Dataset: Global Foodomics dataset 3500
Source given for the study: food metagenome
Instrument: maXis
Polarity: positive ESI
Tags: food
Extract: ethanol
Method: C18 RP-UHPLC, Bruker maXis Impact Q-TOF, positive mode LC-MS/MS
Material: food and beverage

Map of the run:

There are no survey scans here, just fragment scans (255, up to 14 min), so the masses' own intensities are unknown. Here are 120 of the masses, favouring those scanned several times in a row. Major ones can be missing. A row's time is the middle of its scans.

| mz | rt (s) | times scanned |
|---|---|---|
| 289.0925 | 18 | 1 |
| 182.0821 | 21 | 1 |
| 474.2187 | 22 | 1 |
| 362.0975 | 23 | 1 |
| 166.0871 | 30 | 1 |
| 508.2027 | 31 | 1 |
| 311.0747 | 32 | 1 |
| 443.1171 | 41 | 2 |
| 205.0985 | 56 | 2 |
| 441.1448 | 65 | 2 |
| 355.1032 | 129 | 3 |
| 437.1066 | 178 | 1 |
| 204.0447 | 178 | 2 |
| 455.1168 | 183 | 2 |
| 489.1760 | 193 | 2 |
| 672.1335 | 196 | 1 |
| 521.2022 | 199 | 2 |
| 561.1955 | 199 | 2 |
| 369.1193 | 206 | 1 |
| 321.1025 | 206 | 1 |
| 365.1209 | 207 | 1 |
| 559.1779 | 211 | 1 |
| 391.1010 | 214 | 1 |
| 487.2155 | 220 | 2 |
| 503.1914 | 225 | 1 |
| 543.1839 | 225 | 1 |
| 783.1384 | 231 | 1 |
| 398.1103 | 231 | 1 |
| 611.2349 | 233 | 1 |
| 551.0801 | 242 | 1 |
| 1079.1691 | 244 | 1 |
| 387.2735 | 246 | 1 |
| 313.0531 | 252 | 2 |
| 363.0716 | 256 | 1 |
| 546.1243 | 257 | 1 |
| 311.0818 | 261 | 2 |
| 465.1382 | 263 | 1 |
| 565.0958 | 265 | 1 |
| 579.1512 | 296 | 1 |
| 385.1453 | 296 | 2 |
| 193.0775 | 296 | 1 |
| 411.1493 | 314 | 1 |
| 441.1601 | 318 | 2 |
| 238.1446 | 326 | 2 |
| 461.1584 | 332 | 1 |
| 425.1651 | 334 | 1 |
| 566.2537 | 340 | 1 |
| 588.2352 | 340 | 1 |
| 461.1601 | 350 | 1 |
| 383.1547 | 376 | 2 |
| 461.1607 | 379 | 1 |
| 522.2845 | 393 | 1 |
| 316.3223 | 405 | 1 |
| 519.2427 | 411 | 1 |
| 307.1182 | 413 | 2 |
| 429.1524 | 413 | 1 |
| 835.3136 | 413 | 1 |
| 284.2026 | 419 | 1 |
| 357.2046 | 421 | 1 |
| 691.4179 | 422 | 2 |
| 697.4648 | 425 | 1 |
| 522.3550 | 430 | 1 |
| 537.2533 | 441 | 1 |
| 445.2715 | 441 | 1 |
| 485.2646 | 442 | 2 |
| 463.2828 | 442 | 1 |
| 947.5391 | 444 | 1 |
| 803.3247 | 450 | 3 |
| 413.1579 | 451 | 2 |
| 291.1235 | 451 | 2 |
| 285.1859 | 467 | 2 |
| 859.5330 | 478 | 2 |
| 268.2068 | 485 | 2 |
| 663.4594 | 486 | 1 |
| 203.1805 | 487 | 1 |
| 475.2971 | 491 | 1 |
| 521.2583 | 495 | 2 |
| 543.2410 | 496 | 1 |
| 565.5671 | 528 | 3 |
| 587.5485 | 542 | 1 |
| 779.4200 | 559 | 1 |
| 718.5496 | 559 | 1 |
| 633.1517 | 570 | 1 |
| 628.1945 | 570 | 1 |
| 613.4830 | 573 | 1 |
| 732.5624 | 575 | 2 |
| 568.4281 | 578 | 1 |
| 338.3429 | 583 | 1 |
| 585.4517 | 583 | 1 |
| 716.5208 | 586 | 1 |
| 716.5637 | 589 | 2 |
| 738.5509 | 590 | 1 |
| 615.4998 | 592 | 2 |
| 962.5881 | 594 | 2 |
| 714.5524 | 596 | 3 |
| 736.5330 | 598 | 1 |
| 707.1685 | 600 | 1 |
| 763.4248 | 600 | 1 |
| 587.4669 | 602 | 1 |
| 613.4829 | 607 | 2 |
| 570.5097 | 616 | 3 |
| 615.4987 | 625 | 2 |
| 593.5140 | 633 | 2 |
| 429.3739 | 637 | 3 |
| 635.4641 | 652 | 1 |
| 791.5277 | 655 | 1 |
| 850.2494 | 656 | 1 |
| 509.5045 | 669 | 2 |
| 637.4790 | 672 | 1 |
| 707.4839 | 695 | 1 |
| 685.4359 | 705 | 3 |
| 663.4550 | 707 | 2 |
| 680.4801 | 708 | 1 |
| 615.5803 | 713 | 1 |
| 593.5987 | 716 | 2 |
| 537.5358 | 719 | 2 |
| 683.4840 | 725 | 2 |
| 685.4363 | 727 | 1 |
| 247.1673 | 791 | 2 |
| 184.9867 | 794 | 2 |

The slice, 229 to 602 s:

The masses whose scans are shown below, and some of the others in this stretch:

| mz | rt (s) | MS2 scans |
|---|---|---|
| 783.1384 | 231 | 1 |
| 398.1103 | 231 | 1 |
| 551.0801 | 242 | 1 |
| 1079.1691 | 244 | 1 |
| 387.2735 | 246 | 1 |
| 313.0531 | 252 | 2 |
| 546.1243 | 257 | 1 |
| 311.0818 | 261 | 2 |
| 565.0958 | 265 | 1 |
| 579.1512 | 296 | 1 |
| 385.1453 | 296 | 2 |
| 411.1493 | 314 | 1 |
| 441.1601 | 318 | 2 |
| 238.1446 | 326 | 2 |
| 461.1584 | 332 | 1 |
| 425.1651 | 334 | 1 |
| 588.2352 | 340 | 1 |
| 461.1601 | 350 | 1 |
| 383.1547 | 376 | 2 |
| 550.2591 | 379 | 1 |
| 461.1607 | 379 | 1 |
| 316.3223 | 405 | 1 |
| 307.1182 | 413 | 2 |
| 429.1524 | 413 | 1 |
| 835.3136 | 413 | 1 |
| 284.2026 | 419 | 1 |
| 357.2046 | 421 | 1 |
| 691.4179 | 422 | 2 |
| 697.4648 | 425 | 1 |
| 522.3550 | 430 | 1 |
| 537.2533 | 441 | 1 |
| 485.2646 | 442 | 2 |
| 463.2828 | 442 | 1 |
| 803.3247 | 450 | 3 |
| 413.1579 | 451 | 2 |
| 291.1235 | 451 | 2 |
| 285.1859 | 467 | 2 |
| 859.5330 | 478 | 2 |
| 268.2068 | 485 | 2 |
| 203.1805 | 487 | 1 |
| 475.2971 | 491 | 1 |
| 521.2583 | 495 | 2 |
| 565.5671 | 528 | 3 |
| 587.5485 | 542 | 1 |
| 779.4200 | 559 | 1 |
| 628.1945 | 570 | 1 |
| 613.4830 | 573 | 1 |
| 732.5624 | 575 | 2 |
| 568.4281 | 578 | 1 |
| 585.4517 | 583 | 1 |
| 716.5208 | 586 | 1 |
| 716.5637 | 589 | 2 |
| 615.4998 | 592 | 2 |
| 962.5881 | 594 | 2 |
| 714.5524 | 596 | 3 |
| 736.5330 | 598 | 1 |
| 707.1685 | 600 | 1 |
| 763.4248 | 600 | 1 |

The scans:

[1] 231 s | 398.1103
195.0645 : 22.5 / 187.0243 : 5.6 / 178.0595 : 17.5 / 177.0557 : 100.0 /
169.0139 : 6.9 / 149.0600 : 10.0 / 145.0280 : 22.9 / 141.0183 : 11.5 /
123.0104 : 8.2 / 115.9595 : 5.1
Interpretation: Formula candidates: C14H22N3NaO7P+, score 0.12. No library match.

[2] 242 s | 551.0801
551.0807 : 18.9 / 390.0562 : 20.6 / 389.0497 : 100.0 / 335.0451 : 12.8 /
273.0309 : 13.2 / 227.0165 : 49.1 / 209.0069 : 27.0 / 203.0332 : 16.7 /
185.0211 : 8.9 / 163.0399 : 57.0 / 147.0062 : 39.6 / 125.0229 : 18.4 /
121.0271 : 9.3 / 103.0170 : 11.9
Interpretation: [M+Na]+ of C25H20O13; best candidate, uncertain: O=C(C=Cc1ccc(O)c(O)c1)OC1C=C(C(=O)O)OC(C(=O)O)C1OC(=O)C=Cc1ccc(O)c(O)c1. Estimated probability 0.54.
Peaks: 103.0170 C5H4NaO+ | 121.0271 C5H6NaO2+ | 147.0062 C6H4NaO3+ | 163.0399 C9H7O3+ | 185.0211 C9H6NaO3+ | 203.0332 C9H8NaO4+ | 209.0069 C7H6NaO6+ | 227.0165 C7H8NaO7+ | 551.0807 C25H20NaO13+ precursor
Ranked candidates for C25H20O13 [M+Na]+: O=C(C=Cc1ccc(O)c(O)c1)OC1C=C(C(=O)O)OC(C(=O)O)C1OC(=O)C=Cc1ccc(O)c(O)c1, p=54% | O=C(O)C=C(OC(=O)C=Cc1ccc(O)c(O)c1)C(C=C(O)C(=O)O)OC(=O)C=Cc1ccc(O)c(O)c1 (in silico), p=9% | none of these, p=37%

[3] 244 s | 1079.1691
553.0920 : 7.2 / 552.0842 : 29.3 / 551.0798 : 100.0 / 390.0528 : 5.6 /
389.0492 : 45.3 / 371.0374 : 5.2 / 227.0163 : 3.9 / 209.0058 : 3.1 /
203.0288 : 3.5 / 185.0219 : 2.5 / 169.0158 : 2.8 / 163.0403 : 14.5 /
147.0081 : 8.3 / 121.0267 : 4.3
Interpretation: Elutes with scan 2, and together they fit one molecule, C25H20O13, as [M+Na]+ there and [2M+Na]+ here. The ion is then C50H40NaO26+.

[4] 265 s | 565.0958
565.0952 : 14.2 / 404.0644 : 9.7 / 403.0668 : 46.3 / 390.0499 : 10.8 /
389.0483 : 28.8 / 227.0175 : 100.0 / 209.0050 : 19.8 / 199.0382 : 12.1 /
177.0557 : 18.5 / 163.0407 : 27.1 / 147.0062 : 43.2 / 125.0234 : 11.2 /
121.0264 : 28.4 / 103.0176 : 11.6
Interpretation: Likely formula C26H22O13 ([M+Na]+, ion C26H22NaO13+). This ion alone may not settle the call. Estimated probability 0.71.
Peaks: 121.0264 C5H6NaO2+ | 125.0234 C6H5O3+ | 147.0062 C6H4NaO3+ | 163.0407 C9H7O3+ | 177.0557 C10H9O3+ | 199.0382 C10H8NaO3+ | 227.0175 C7H8NaO7+ | 565.0952 C26H22NaO13+ precursor

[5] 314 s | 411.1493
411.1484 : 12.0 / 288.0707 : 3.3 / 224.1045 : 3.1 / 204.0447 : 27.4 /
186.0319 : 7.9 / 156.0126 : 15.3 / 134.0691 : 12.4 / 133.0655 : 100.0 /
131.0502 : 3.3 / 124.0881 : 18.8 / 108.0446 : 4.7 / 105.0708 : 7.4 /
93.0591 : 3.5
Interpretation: Small ions: 105.0708 C8H9+. Formula candidates: C21H23N4O3S+, score 0.39. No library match.

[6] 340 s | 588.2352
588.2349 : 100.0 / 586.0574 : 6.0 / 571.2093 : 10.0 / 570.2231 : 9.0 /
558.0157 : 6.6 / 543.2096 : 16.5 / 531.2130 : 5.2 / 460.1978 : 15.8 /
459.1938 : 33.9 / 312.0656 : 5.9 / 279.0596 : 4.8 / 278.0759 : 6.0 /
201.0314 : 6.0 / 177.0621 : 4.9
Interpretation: Best ion formula, uncertain: C32H34N3O8+. This ion alone may not settle the call. Estimated probability 0.61.
Peaks: 459.1938 C27H27N2O5+ (loss of C5H7NO3) | 531.2130 C30H31N2O7+ (loss of C2H3NO) | 570.2231 C32H32N3O7+ (loss of H2O) | 571.2093 C32H31N2O8+ (loss of NH3) | 588.2349 C32H34N3O8+ precursor

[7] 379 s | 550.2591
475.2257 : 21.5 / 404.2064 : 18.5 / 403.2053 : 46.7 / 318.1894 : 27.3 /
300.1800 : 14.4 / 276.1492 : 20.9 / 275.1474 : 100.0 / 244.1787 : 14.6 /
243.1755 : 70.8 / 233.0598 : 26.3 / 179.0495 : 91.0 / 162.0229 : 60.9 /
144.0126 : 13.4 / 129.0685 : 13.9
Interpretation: Likely formula C27H39N3O7S ([M+H]+, ion C27H40N3O7S+). Estimated probability 0.82. Likely class: Carboxylic acids and derivatives.
Peaks: 144.0126 C5H6NO2S+ | 162.0229 C5H8NO3S+ | 243.1755 C17H23O+ | 275.1474 C17H23OS+ | 475.2257 C25H35N2O5S+ (loss of C2H5NO2)

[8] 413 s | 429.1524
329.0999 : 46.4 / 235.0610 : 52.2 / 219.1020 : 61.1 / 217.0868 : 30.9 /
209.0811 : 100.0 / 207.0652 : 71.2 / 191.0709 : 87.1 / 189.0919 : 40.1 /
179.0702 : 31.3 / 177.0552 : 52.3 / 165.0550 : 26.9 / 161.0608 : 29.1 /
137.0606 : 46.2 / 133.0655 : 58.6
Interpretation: [M+Na]+ of C21H26O8; a weak lead is CC=C(C)C(=O)OC(c1cc(OC)c2c(c1)OCO2)C(C)OC(=O)C1(C)OC1C or something close to it. Estimated probability 0.51. Likely class: Benzodioxoles.
Peaks: 133.0655 C9H9O+ | 137.0606 C8H9O2+ | 161.0608 C10H9O2+ | 165.0550 C9H9O3+ | 177.0552 C10H9O3+ | 189.0919 C12H13O2+ | 191.0709 C11H11O3+ | 217.0868 C13H13O3+ | 329.0999 C16H18NaO6+ (loss of C5H8O2)
Ranked candidates for C21H26O8 [M+Na]+: CC=C(C)C(=O)OC(c1cc(OC)c2c(c1)OCO2)C(C)OC(=O)C1(C)OC1C, p=19% | COc1cc(C(OC(=O)C=C(C)C)C(C)OC(=O)C2(C)OC2C)cc2c1OCO2, p=14% | none of these, p=67%

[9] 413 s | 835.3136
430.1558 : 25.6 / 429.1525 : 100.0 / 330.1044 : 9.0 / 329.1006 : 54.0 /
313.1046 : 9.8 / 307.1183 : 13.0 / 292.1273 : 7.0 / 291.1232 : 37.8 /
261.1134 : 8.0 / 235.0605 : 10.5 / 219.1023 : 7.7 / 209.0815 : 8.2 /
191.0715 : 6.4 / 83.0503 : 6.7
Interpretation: Comes out with scan 8, and the two masses fit one molecule, C21H26O8, as [M+Na]+ there and [2M+Na]+ here. The ion is then C42H52NaO16+.
Peaks: 83.0503 C5H7O+ | 191.0715 C11H11O3+ | 209.0815 C11H13O4+

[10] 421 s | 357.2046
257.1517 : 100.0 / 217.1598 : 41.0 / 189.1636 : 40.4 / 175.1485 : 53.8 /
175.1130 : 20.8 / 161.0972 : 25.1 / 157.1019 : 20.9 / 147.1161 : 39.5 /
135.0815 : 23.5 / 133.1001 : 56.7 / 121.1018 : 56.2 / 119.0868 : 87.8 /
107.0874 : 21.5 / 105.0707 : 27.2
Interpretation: Likely formula C20H30O4 ([M+Na]+, ion C20H30NaO4+). Estimated probability 0.90.
Peaks: 105.0707 C8H9+ | 107.0874 C8H11+ | 119.0868 C9H11+ | 121.1018 C9H13+ | 135.0815 C9H11O+ | 157.1019 C12H13+ | 161.0972 C11H13O+ (loss of C9H17NaO3) | 175.1130 C12H15O+ (loss of C8H15NaO3) | 175.1485 C13H19+ (loss of C7H11NaO4) | 217.1598 C15H21O+ (loss of C5H9NaO3) | 257.1517 C15H22NaO2+ (loss of C5H8O2)
Ranked candidates for C20H30O4 [M+Na]+: Crispanone, CC=C(C)C(=O)OC1C=C(C)CCC2(O)C(C(C)C)CC(=O)C12C, p=18% | Lapidine, CC=C(C)C(=O)OC1CC(C)=CC(=O)C2(C)CCC(O)(C(C)C)C12, p=9% | none of these, p=73%

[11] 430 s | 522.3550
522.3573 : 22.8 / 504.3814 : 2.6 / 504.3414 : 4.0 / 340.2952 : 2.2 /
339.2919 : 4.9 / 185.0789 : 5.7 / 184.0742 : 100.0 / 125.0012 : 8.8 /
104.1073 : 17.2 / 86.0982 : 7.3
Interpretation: [M+H]+ of LPC 18:1, C26H52NO7P (rule-based lipid annotation). The chain is known only by its carbons and double bonds.
Peaks: 86.0982 C5H12N+ | 104.1073 C5H14NO+ | 125.0012 C2H6O4P+ | 184.0742 C5H15NO4P+ | 339.2919 C21H39O3+ (loss of C5H14NO4P) | 522.3573 C26H53NO7P+ precursor

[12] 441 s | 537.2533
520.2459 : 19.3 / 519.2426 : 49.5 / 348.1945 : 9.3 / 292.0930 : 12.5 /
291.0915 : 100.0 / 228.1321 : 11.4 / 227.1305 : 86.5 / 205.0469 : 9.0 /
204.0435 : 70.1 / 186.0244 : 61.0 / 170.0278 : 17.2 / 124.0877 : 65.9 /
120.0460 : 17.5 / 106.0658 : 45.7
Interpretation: Precursor loses H2O to 519.2426. Small ions: 106.0658 C7H8N+. No confident formula. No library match.

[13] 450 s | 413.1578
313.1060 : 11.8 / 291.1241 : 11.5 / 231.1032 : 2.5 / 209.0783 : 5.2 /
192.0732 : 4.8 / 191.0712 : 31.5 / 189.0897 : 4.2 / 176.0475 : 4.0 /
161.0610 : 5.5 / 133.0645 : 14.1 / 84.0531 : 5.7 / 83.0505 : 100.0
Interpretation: [M+Na]+ of C21H26O7; best candidate, uncertain: CC=C(C)C(=O)OC(C)C(OC(=O)C(C)=CC)c1cc(OC)c2c(c1)OCO2. Estimated probability 0.52. Likely class: Benzodioxoles.
Peaks: 83.0505 C5H7O+ | 133.0645 C9H9O+ | 161.0610 C10H9O2+ | 189.0897 C10H14NaO2+ | 191.0712 C11H11O3+ | 209.0783 C9H14NaO4+ | 313.1060 C16H18NaO5+ (loss of C5H8O2)
Ranked candidates for C21H26O7 [M+Na]+: CC=C(C)C(=O)OC(C)C(OC(=O)C(C)=CC)c1cc(OC)c2c(c1)OCO2, p=52% | none of these, p=48%

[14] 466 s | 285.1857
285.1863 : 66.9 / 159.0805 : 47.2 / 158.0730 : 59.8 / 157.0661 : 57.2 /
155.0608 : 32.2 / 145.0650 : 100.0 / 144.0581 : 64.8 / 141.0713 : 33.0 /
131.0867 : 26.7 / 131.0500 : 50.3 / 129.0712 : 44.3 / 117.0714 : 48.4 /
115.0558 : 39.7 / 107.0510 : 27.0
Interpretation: Ion formula C19H25O2+; adduct and structure open. Estimated probability 1.00.
Peaks: 107.0510 C7H7O+ (loss of C12H18O) | 115.0558 C9H7+ (loss of C10H18O2) | 117.0714 C9H9+ (loss of C10H16O2) | 129.0712 C10H9+ (loss of C9H16O2) | 131.0500 C9H7O+ (loss of C10H18O) | 131.0867 C10H11+ (loss of C9H14O2) | 141.0713 C11H9+ (loss of C8H16O2) | 145.0650 C10H9O+ (loss of C9H16O) | 157.0661 C11H9O+ (loss of C8H16O) | 159.0805 C11H11O+ (loss of C8H14O) | 285.1863 C19H25O2+ precursor

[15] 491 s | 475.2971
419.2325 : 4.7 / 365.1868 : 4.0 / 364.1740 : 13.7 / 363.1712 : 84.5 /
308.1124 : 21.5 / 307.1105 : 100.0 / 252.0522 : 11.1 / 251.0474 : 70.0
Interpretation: Likely formula C28H43O4P ([M+H]+, ion C28H44O4P+). Estimated probability 0.90. Likely class: Organic phosphoric acids and derivatives.
Peaks: 251.0474 C12H12O4P+ | 307.1105 C16H20O4P+ (loss of C12H24) | 363.1712 C20H28O4P+ (loss of C8H16) | 365.1868 C20H30O4P+ (loss of C8H14)

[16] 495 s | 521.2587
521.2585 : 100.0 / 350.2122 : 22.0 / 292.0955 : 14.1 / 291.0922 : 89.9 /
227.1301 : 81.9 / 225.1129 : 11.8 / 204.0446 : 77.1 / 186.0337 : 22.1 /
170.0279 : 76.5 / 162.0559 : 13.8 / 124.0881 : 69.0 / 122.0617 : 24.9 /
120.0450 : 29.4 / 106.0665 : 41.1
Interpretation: Small ions: 122.0617 C7H8NO+, 106.0665 C7H8N+. No confident formula. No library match.

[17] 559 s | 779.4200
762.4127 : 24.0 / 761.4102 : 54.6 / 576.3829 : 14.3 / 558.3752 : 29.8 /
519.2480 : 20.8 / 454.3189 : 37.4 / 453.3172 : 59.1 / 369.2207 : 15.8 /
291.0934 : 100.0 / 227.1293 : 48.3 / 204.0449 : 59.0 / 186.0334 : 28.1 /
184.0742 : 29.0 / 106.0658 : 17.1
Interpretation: Precursor loses H2O to 761.4102. Small ions: 106.0658 C7H8N+. No confident formula. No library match.

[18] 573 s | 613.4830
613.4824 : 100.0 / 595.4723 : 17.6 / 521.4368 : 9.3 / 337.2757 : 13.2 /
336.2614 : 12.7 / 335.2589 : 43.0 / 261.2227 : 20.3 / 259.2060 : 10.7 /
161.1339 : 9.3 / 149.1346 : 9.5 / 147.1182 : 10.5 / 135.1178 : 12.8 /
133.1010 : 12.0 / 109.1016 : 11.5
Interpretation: Likely formula C39H64O5 ([M+H]+, ion C39H65O5+). Estimated probability 0.95. Likely class: Glycerolipids.
Peaks: 109.1016 C8H13+ | 133.1010 C10H13+ | 135.1178 C10H15+ | 147.1182 C11H15+ | 149.1346 C11H17+ | 161.1339 C12H17+ | 259.2060 C18H27O+ | 261.2227 C18H29O+ | 335.2589 C21H35O3+ | 337.2757 C21H37O3+ | 521.4368 C36H57O2+ (loss of C3H8O3) | 595.4723 C39H63O4+ (loss of H2O) | 613.4824 C39H65O5+ precursor

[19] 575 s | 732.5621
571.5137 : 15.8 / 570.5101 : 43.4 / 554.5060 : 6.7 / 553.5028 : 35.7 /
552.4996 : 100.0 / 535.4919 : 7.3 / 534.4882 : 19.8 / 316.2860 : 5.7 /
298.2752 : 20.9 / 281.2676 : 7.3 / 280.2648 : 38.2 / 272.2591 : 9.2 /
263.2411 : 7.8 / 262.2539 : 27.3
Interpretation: Likely formula C40H77NO10 ([M+H]+, ion C40H78NO10+). Estimated probability 0.99. Likely class: Sphingolipids.
Peaks: 262.2539 C18H32N+ | 272.2591 C16H34NO2+ | 280.2648 C18H34NO+ | 298.2752 C18H36NO2+ | 316.2860 C18H38NO3+ | 534.4882 C34H64NO3+ (loss of C6H14O7) | 552.4996 C34H66NO4+ (loss of C6H12O6) | 570.5101 C34H68NO5+ (loss of C6H10O5)

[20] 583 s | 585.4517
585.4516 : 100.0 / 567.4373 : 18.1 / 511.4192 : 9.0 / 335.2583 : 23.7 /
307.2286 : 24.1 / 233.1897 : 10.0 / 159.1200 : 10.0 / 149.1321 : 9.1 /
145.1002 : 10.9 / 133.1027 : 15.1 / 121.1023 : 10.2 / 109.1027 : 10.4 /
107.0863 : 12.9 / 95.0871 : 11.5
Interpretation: Best ion formula, uncertain: C37H61O5+.
Peaks: 95.0871 C7H11+ | 107.0863 C8H11+ | 109.1027 C8H13+ | 121.1023 C9H13+ | 133.1027 C10H13+ | 149.1321 C11H17+ | 233.1897 C16H25O+ | 307.2286 C19H31O3+ | 335.2583 C21H35O3+ | 511.4192 C34H55O3+ (loss of C3H6O2) | 585.4516 C37H61O5+ precursor

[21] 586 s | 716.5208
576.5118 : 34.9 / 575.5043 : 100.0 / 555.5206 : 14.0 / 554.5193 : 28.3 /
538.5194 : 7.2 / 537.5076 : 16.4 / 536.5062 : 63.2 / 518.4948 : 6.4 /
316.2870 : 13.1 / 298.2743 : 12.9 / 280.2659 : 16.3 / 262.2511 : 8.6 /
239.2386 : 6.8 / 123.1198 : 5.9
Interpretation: Lipid: PE 34:2 (C39H74NO8P, [M+H]+). Only the total of carbons and double bonds is known.
Peaks: 239.2386 C16H31O+ | 280.2659 C18H34NO+ | 298.2743 C18H36NO2+ | 316.2870 C18H38NO3+ | 518.4948 C34H64NO2+ (loss of C5H11O6P) | 536.5062 C34H66NO3+ (loss of C5H9O5P) | 538.5194 C34H68NO3+ (loss of C5H7O5P) | 554.5193 C34H68NO4+ (loss of C5H7O4P) | 575.5043 C37H67O4+ (loss of C2H8NO4P) | 576.5118 C33H71NO4P+ (loss of C6H4O4)

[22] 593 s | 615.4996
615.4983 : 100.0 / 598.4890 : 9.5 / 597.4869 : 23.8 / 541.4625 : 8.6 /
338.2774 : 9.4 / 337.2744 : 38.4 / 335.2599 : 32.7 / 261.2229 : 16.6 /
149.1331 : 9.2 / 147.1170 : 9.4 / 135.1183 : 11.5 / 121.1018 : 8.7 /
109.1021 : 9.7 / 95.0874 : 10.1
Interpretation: Best ion formula, uncertain: C39H67O5+.
Peaks: 109.1021 C8H13+ | 121.1018 C9H13+ | 135.1183 C10H15+ | 147.1170 C11H15+ | 149.1331 C11H17+ | 261.2229 C18H29O+ | 335.2599 C21H35O3+ | 337.2744 C21H37O3+ | 541.4625 C36H61O3+ (loss of C3H6O2) | 597.4869 C39H65O4+ (loss of H2O) | 615.4983 C39H67O5+ precursor

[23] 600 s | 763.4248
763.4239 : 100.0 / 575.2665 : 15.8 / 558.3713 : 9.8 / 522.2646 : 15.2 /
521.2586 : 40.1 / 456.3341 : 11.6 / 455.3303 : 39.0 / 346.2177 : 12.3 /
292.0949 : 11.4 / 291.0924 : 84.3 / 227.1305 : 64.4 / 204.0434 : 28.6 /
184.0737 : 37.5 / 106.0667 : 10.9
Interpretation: Small ions: 106.0667 C7H8N+. No confident formula. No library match.

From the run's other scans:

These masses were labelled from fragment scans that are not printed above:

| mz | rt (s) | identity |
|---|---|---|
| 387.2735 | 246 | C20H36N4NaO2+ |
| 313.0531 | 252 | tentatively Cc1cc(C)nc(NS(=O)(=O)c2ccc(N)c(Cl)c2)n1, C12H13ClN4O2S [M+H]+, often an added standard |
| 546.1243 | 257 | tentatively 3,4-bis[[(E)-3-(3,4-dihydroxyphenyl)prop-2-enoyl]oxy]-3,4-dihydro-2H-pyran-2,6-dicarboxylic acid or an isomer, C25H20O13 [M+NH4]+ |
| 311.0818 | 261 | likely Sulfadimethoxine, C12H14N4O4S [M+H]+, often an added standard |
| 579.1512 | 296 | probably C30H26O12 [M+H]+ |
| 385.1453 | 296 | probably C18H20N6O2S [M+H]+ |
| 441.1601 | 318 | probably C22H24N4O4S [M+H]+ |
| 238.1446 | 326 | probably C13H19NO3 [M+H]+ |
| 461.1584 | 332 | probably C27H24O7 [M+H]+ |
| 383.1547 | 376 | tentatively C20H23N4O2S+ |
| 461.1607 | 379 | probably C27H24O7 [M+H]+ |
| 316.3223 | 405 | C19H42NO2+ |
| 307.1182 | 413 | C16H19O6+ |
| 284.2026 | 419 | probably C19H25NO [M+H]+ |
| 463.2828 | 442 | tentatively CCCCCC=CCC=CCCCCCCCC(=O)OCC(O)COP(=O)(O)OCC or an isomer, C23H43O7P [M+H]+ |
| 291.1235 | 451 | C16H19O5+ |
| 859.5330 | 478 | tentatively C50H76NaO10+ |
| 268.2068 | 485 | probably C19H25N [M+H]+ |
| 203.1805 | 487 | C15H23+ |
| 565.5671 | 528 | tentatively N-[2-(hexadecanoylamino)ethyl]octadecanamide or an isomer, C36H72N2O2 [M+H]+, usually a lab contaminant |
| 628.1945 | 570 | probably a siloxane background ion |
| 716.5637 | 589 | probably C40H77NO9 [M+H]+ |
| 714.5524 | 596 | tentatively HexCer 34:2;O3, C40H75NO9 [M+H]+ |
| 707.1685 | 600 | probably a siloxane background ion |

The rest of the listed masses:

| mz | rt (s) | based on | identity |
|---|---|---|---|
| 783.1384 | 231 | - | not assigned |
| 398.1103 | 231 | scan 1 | not assigned |
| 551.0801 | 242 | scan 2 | tentatively O=C(C=Cc1ccc(O)c(O)c1)OC1C=C(C(=O)O)OC(C(=O)O)C1OC(=O)C=Cc1ccc(O)c(O)c1, C25H20O13 [M+Na]+ |
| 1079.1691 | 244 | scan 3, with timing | probably [2M+Na]+ of the molecule that gives 551.0801 (C25H20O13) |
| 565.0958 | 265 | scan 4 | probably C26H22O13 [M+Na]+ |
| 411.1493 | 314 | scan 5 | not assigned |
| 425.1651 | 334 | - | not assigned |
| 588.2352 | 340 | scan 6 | tentatively C32H34N3O8+ |
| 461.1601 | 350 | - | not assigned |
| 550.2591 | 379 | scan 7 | probably C27H39N3O7S [M+H]+ |
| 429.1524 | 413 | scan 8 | tentatively CC=C(C)C(=O)OC(c1cc(OC)c2c(c1)OCO2)C(C)OC(=O)C1(C)OC1C or an isomer, C21H26O8 [M+Na]+ |
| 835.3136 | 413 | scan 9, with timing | probably [2M+Na]+ of the molecule that gives 429.1524 (C21H26O8) |
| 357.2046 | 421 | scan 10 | probably C20H30O4 [M+Na]+ |
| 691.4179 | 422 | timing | probably [2M+Na]+ of the molecule that gives 357.2046 (C20H30O4) |
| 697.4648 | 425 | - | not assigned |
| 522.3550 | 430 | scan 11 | LPC 18:1, C26H52NO7P [M+H]+ |
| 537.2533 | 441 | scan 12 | not assigned |
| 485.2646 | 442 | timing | probably [M+Na]+ of the molecule that gives 463.2828 (tentatively CCCCCC=CCC=CCCCCCCCC(=O)OCC(O)COP(=O)(O)OCC or an isomer) |
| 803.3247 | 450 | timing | probably [2M+Na]+ of the molecule that gives 413.1579 (C21H26O7) |
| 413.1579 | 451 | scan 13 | tentatively CC=C(C)C(=O)OC(C)C(OC(=O)C(C)=CC)c1cc(OC)c2c(c1)OCO2, C21H26O7 [M+Na]+ |
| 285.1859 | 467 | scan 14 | C19H25O2+ |
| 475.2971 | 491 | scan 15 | probably C28H43O4P [M+H]+ |
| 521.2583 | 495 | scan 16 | not assigned |
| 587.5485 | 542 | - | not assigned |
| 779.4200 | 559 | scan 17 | not assigned |
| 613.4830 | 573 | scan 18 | probably C39H64O5 [M+H]+ |
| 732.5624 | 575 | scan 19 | probably C40H77NO10 [M+H]+ |
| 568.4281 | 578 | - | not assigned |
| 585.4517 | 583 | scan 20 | tentatively C37H61O5+ |
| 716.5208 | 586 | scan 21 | PE 34:2, C39H74NO8P [M+H]+ |
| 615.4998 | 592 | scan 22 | tentatively C39H67O5+ |
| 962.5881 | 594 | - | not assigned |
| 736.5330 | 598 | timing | probably [M+Na]+ of the molecule that gives 714.5524 (tentatively HexCer 34:2;O3) |
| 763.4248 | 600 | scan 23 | not assigned |

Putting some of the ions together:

- At 242 s, 2 masses probably come from one molecule, tentatively O=C(C=Cc1ccc(O)c(O)c1)OC1C=C(C(=O)O)OC(C(=O)O)C1OC(=O)C=Cc1ccc(O)c(O)c1 (C25H20O13): 551.0801 [M+Na]+ and 1079.1691 [2M+Na]+.
- At 413 s, 2 masses probably come from one molecule, tentatively CC=C(C)C(=O)OC(c1cc(OC)c2c(c1)OCO2)C(C)OC(=O)C1(C)OC1C or an isomer (C21H26O8): 429.1524 [M+Na]+ and 835.3136 [2M+Na]+.
- At 421 s, 2 masses probably come from one molecule, C20H30O4: 357.2046 [M+Na]+ and 691.4179 [2M+Na]+.
- At 442 s, 2 masses probably come from one molecule, tentatively CCCCCC=CCC=CCCCCCCCC(=O)OCC(O)COP(=O)(O)OCC or an isomer (C23H43O7P): 463.2828 [M+H]+ and 485.2646 [M+Na]+.
- At 451 s, 2 masses probably come from one molecule, tentatively CC=C(C)C(=O)OC(C)C(OC(=O)C(C)=CC)c1cc(OC)c2c(c1)OCO2 (C21H26O7): 413.1579 [M+Na]+ and 803.3247 [2M+Na]+.
- At 596 s, 2 masses probably come from one molecule, tentatively HexCer 34:2;O3 (C40H75NO9): 714.5524 [M+H]+ and 736.5330 [M+Na]+.